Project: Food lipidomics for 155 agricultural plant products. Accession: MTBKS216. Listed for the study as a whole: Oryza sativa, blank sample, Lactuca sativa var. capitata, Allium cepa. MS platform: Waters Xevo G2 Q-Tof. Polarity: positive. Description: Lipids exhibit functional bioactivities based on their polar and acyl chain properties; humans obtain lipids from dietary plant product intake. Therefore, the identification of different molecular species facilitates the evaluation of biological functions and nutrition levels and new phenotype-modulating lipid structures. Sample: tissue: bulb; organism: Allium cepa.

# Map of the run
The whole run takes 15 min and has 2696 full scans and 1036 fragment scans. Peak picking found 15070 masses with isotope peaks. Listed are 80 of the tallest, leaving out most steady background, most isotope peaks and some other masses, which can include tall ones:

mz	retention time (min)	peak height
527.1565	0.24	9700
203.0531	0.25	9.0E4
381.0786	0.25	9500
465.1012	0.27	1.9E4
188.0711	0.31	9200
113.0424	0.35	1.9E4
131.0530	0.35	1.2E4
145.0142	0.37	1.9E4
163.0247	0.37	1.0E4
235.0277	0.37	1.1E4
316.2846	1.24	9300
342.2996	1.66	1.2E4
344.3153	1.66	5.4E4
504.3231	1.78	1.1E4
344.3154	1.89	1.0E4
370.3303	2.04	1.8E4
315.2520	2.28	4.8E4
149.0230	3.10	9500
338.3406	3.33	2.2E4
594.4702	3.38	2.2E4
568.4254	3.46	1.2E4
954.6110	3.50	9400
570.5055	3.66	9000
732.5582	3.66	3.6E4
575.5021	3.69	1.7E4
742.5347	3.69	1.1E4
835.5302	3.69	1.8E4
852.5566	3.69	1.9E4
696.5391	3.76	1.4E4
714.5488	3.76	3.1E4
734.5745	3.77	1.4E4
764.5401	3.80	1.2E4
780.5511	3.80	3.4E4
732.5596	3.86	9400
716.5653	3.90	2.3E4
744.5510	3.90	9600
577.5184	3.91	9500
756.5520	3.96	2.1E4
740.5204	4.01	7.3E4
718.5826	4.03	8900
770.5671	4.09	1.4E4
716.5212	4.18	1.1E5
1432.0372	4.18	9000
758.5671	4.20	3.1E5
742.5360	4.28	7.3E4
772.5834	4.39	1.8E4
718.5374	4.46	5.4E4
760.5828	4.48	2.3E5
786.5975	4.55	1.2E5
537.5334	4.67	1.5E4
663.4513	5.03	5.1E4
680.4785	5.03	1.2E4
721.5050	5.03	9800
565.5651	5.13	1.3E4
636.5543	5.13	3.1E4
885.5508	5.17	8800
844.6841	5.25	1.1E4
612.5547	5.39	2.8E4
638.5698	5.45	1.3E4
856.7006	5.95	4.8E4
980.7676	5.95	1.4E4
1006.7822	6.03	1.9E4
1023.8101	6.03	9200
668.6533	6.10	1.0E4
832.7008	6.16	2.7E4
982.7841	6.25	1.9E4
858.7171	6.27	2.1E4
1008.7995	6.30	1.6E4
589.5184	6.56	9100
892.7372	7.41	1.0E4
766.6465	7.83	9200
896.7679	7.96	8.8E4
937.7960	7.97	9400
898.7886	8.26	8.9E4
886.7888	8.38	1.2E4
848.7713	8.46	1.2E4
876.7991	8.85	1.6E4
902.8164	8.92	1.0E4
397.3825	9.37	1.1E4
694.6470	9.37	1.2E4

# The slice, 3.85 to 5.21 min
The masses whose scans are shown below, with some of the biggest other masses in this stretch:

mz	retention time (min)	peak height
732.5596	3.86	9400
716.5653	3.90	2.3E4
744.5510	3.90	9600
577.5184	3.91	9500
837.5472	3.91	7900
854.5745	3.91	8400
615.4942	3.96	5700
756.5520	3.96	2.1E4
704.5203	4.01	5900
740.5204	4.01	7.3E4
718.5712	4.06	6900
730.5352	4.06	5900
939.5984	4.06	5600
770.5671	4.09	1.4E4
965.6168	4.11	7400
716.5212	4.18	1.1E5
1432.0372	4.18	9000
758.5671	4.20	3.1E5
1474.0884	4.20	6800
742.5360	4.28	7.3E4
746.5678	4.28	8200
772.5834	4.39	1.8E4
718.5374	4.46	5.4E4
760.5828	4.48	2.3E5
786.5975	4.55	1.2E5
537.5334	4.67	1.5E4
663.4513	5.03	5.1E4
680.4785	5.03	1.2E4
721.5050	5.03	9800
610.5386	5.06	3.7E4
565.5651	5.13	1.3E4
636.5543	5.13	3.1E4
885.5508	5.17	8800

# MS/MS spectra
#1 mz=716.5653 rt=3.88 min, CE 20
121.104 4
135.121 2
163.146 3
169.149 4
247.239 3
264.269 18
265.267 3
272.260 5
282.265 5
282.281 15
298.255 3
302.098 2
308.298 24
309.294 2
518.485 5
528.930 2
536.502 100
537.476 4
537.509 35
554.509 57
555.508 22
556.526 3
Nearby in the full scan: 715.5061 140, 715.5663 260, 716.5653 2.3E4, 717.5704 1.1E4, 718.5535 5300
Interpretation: Ion C40H78NO9+, likely [M+H]+ of C40H77NO9; structure open. Confidence 0.95.
Peak assignments: 264.269 C18H34N+; 272.260 C16H34NO2+; 282.281 C18H36NO+; 308.298 C20H38NO+; 536.502 C34H66NO3+ loss of C6H12O6; 554.509 C34H68NO4+ loss of C6H10O5; 555.508 C38H67O2+

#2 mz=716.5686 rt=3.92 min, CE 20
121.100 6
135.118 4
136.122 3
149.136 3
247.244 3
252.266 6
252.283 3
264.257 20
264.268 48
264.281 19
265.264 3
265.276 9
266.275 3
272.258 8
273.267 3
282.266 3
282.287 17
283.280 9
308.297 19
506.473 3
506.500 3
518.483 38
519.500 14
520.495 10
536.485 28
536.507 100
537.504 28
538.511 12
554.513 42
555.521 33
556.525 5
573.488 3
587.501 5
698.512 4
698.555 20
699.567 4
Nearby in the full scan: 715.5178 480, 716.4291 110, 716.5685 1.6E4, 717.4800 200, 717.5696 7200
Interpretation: Ion formula probably C40H78NO9+. This scan alone may not settle the call. Confidence 0.87.
Peak assignments: 121.100 C9H13+; 252.266 C17H34N+; 264.268 C18H34N+; 272.258 C16H34NO2+; 308.297 C20H38NO+; 536.485 C37H62NO+; 536.507 C34H66NO3+ loss of C6H12O6; 537.504 C38H65O+; 554.513 C34H68NO4+ loss of C6H10O5; 587.501 C38H67O4+; 698.555 C40H76NO8+ loss of H2O

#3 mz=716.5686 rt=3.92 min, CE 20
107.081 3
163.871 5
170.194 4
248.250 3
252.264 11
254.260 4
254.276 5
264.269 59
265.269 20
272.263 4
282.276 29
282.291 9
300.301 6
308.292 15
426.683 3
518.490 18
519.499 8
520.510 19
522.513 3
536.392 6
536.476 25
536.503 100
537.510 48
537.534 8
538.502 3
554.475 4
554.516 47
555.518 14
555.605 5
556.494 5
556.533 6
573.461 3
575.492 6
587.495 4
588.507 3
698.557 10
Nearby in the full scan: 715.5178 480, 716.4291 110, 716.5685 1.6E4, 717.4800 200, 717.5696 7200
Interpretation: Ion C40H78NO9+, likely [M+H]+ of C40H77NO9; structure open. This scan alone may not settle the call. Confidence 0.73.
Peak assignments: 264.269 C18H34N+; 282.276 C18H36NO+; 308.292 C20H38NO+; 518.490 C34H64NO2+ loss of C6H14O7; 520.510 C34H66NO2+ loss of C6H12O7; 536.503 C34H66NO3+ loss of C6H12O6; 537.534 C39H69+; 554.475 C33H64NO5+ loss of C7H14O4; 554.516 C34H68NO4+ loss of C6H10O5; 556.494 C33H66NO5+ loss of C7H12O4; 556.533 C34H70NO4+ loss of C6H8O5; 575.492 C33H67O7+ loss of C7H11NO2; 698.557 C40H76NO8+ loss of H2O

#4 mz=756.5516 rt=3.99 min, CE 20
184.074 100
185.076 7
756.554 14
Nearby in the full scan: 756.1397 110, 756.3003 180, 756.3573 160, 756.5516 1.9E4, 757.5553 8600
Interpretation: Ion C42H79NO8P+, likely [M+H]+ of C42H78NO8P; structure open. Confidence 0.97.

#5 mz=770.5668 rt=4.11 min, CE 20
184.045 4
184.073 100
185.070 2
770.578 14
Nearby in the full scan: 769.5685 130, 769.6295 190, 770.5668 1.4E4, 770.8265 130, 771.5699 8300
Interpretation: Ion formula probably C43H81NO8P+. Confidence 0.81.
Peak assignments: 184.073 C5H15NO4P+; 770.578 C43H81NO8P+ precursor

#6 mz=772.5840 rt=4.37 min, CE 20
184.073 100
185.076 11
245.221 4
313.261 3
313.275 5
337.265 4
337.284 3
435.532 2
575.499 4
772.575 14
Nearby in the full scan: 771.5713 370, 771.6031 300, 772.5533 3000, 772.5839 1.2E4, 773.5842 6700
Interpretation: Composition C43H83NO8P+; not identified further. Confidence 1.00.
Peak assignments: 184.073 C5H15NO4P+; 313.275 C19H37O3+

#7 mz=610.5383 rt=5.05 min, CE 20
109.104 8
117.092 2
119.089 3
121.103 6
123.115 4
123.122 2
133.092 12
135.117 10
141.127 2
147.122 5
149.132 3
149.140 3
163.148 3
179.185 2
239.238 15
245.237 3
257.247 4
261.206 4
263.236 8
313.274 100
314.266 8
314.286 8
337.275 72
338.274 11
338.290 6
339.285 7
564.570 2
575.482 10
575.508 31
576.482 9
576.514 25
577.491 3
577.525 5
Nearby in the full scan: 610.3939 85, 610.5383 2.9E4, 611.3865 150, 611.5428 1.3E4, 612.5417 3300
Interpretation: Fragments are those of a diacylglycerol. Mass fits DG 16:0_18:2, C37H68O5, as [M+NH4]+. Double-bond positions are not determined.
Peak assignments: 121.103 C9H13+; 123.115 C9H15+; 135.117 C10H15+; 239.238 C16H31O+; 261.206 C14H29O4+; 263.236 C18H31O+; 313.274 C19H37O3+; 314.266 C18H36NO3+; 314.286 C22H36N+; 337.275 C21H37O3+; 575.508 C37H67O4+ loss of H2O + NH3

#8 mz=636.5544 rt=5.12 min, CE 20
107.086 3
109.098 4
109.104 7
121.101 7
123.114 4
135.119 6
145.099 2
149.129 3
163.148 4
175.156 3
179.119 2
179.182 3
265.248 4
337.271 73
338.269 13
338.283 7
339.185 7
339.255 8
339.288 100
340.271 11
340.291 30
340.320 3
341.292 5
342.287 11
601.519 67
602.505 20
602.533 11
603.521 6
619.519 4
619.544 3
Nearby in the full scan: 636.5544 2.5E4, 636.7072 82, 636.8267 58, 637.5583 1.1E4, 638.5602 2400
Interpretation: Level 3: DG 18:1_18:2 | C39H70O5 | [M+NH4]+.
Peak assignments: 121.101 C9H13+; 163.148 C12H19+; 337.271 C21H37O3+; 338.269 C20H36NO3+; 338.283 C24H36N+; 339.255 C20H35O4+; 339.288 C21H39O3+; 601.519 C39H69O4+ loss of H2O + NH3

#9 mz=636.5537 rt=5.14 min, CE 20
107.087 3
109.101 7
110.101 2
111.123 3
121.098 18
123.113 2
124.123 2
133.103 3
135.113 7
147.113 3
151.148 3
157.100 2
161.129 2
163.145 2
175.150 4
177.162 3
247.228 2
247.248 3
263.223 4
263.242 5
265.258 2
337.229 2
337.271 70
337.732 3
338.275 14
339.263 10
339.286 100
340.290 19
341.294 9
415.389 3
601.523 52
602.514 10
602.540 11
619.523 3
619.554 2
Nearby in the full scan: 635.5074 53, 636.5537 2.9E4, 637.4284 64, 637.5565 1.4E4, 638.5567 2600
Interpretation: diacylglycerol; DG 18:1_18:2; C39H70O5; [M+NH4]+.
Peak assignments: 109.101 C8H13+; 175.150 C13H19+; 337.271 C21H37O3+; 339.286 C21H39O3+; 601.523 C39H69O4+ loss of H2O + NH3; 602.514 C38H68NO4+

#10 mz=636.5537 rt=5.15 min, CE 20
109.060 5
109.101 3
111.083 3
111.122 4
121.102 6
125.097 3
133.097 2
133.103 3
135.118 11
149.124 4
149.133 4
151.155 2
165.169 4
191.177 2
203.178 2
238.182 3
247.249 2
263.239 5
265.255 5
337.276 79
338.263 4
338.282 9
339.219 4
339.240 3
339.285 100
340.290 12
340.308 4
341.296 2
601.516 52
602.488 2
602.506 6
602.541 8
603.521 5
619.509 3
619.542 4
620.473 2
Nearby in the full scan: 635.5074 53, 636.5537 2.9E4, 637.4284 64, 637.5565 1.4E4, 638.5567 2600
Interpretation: The fragments point to diacylglycerol: DG 18:1_18:2, C39H70O5, [M+NH4]+. Double-bond positions are not determined.
Peak assignments: 121.102 C9H13+; 135.118 C10H15+; 263.239 C18H31O+; 265.255 C18H33O+; 337.276 C21H37O3+; 338.282 C24H36N+; 601.516 C39H69O4+ loss of H2O + NH3

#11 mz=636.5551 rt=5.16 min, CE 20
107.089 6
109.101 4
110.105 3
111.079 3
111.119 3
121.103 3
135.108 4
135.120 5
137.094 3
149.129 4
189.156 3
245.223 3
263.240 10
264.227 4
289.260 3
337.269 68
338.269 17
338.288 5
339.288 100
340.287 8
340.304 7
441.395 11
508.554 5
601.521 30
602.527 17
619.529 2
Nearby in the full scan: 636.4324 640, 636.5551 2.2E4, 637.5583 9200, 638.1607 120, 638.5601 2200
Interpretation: Fragments are those of a diacylglycerol. Mass fits DG 18:1_18:2, C39H70O5, as [M+NH4]+.
Peak assignments: 109.101 C8H13+; 263.240 C18H31O+; 338.269 C20H36NO3+; 339.288 C21H39O3+; 340.287 C20H38NO3+; 441.395 C27H53O4+ loss of C12H21NO; 601.521 C39H69O4+ loss of H2O + NH3

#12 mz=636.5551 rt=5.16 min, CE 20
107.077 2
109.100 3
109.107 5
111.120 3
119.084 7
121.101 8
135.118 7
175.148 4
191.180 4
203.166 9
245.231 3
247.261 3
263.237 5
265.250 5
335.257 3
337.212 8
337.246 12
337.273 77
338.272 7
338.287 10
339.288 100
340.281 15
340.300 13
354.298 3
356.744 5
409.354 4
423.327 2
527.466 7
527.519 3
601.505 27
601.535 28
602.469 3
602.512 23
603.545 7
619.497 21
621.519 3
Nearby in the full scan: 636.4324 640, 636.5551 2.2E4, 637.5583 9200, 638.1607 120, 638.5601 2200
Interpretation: Composition C39H74NO5+; not identified further. Confidence 0.98. Class: Glycerolipids.
Peak assignments: 119.084 C9H11+; 121.101 C9H13+; 135.118 C10H15+; 263.237 C18H31O+; 265.250 C18H33O+; 337.273 C21H37O3+; 338.272 C20H36NO3+; 338.287 C24H36N+; 339.288 C21H39O3+; 340.281 C20H38NO3+; 340.300 C24H38N+; 527.466 C32H63O5+ loss of C7H11N; 602.512 C38H68NO4+

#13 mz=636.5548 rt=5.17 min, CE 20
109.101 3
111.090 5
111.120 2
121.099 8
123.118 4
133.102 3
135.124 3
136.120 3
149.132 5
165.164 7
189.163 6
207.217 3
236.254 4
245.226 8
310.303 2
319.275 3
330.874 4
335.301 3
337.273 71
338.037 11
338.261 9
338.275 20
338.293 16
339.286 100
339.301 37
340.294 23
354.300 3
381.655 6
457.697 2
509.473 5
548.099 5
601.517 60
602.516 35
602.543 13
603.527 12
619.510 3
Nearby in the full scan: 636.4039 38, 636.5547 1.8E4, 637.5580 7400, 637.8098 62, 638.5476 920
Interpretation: Composition C39H74NO5+; not identified further. Confidence 1.00. Class: Glycerolipids.
Peak assignments: 149.132 C11H17+; 165.164 C12H21+; 189.163 C14H21+; 245.226 C18H29+; 337.273 C21H37O3+; 339.286 C21H39O3+; 339.301 C25H39+; 509.473 C36H61O+; 601.517 C39H69O4+ loss of H2O + NH3; 602.516 C38H68NO4+

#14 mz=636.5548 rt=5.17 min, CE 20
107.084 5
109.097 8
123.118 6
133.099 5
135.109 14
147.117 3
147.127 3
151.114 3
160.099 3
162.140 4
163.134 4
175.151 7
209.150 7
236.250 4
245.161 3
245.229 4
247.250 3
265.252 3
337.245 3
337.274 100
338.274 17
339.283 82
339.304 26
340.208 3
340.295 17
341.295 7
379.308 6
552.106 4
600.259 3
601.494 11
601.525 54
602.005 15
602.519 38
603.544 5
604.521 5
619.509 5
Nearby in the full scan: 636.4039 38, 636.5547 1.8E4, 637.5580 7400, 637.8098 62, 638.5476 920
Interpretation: Composition C39H74NO5+; not identified further. Confidence 0.99. Class: Glycerolipids.
Peak assignments: 107.084 C8H11+; 123.118 C9H15+; 163.134 C8H19O3+; 245.229 C18H29+; 337.274 C21H37O3+; 339.304 C25H39+; 601.525 C39H69O4+ loss of H2O + NH3; 602.519 C38H68NO4+

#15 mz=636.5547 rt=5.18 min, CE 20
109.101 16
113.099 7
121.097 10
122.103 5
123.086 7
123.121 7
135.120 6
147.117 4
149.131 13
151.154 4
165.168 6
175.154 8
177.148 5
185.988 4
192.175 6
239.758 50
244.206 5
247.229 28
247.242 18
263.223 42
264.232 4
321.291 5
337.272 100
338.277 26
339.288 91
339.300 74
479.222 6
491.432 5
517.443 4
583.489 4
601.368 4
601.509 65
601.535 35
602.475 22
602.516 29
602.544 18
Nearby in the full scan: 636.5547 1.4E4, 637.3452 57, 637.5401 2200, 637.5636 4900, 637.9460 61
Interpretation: Composition C39H74NO5+; not identified further. Confidence 0.93.
Peak assignments: 109.101 C8H13+; 149.131 C11H17+; 177.148 C9H21O3+; 192.175 C13H22N+; 244.206 C17H26N+; 247.229 C14H31O3+; 247.242 C18H31+; 263.223 C14H31O4+; 337.272 C21H37O3+; 339.288 C21H39O3+; 602.516 C38H68NO4+

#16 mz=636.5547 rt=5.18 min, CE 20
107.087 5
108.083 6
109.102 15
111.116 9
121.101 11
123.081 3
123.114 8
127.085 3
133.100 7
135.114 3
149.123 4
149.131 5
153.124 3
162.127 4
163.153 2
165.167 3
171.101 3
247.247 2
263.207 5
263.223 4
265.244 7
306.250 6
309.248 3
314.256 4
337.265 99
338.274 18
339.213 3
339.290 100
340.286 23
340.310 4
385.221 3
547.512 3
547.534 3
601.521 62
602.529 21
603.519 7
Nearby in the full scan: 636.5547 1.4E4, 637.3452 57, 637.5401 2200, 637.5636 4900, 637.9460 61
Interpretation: Composition C39H74NO5+; not identified further. Confidence 0.92. Class: Glycerolipids.
Peak assignments: 107.087 C8H11+; 109.102 C8H13+; 111.116 C8H15+; 121.101 C9H13+; 133.100 C10H13+; 149.131 C11H17+; 263.223 C14H31O4+; 339.290 C21H39O3+; 340.286 C20H38NO3+; 601.521 C39H69O4+ loss of H2O + NH3

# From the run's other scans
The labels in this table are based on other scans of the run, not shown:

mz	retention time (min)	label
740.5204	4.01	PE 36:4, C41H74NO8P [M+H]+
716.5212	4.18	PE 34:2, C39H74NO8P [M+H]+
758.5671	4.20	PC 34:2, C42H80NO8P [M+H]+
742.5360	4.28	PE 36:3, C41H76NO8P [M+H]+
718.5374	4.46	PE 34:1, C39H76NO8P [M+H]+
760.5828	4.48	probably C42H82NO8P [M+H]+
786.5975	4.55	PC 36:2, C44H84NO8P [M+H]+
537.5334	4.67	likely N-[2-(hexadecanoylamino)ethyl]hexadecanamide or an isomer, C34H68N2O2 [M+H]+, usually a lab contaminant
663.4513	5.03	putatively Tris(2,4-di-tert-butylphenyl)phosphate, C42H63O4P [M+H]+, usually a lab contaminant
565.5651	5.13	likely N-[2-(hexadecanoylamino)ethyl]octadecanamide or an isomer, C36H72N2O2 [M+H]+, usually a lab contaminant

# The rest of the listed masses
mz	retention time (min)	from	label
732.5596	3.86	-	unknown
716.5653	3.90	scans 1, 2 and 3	probably C40H77NO9 [M+H]+
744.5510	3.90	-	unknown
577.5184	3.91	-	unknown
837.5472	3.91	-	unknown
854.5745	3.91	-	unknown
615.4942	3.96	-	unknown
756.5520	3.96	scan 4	probably C42H78NO8P [M+H]+
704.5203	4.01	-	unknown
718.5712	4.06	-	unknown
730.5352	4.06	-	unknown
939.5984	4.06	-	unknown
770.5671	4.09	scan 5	tentatively C43H81NO8P+
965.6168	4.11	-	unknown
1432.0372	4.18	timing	probably [2M+H]+ of the molecule that gives 716.5212 (PE 34:2)
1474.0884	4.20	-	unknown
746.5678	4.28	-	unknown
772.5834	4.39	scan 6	C43H83NO8P+
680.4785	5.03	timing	probably [M+NH4]+ of the molecule that gives 663.4513 (putatively Tris(2,4-di-tert-butylphenyl)phosphate), usually a lab contaminant
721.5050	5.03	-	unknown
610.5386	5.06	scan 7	DG 16:0_18:2, C37H68O5 [M+NH4]+
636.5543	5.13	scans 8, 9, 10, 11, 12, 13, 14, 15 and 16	DG 18:1_18:2, C39H70O5 [M+NH4]+
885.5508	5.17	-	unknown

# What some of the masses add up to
- At 4.18 min, 2 masses probably come from one molecule, PE 34:2 (C39H74NO8P): 716.5212 [M+H]+ and 1432.0372 [2M+H]+.
- At 5.03 min, 2 masses probably come from one molecule, putatively Tris(2,4-di-tert-butylphenyl)phosphate (C42H63O4P), usually a lab contaminant: 663.4513 [M+H]+ and 680.4785 [M+NH4]+.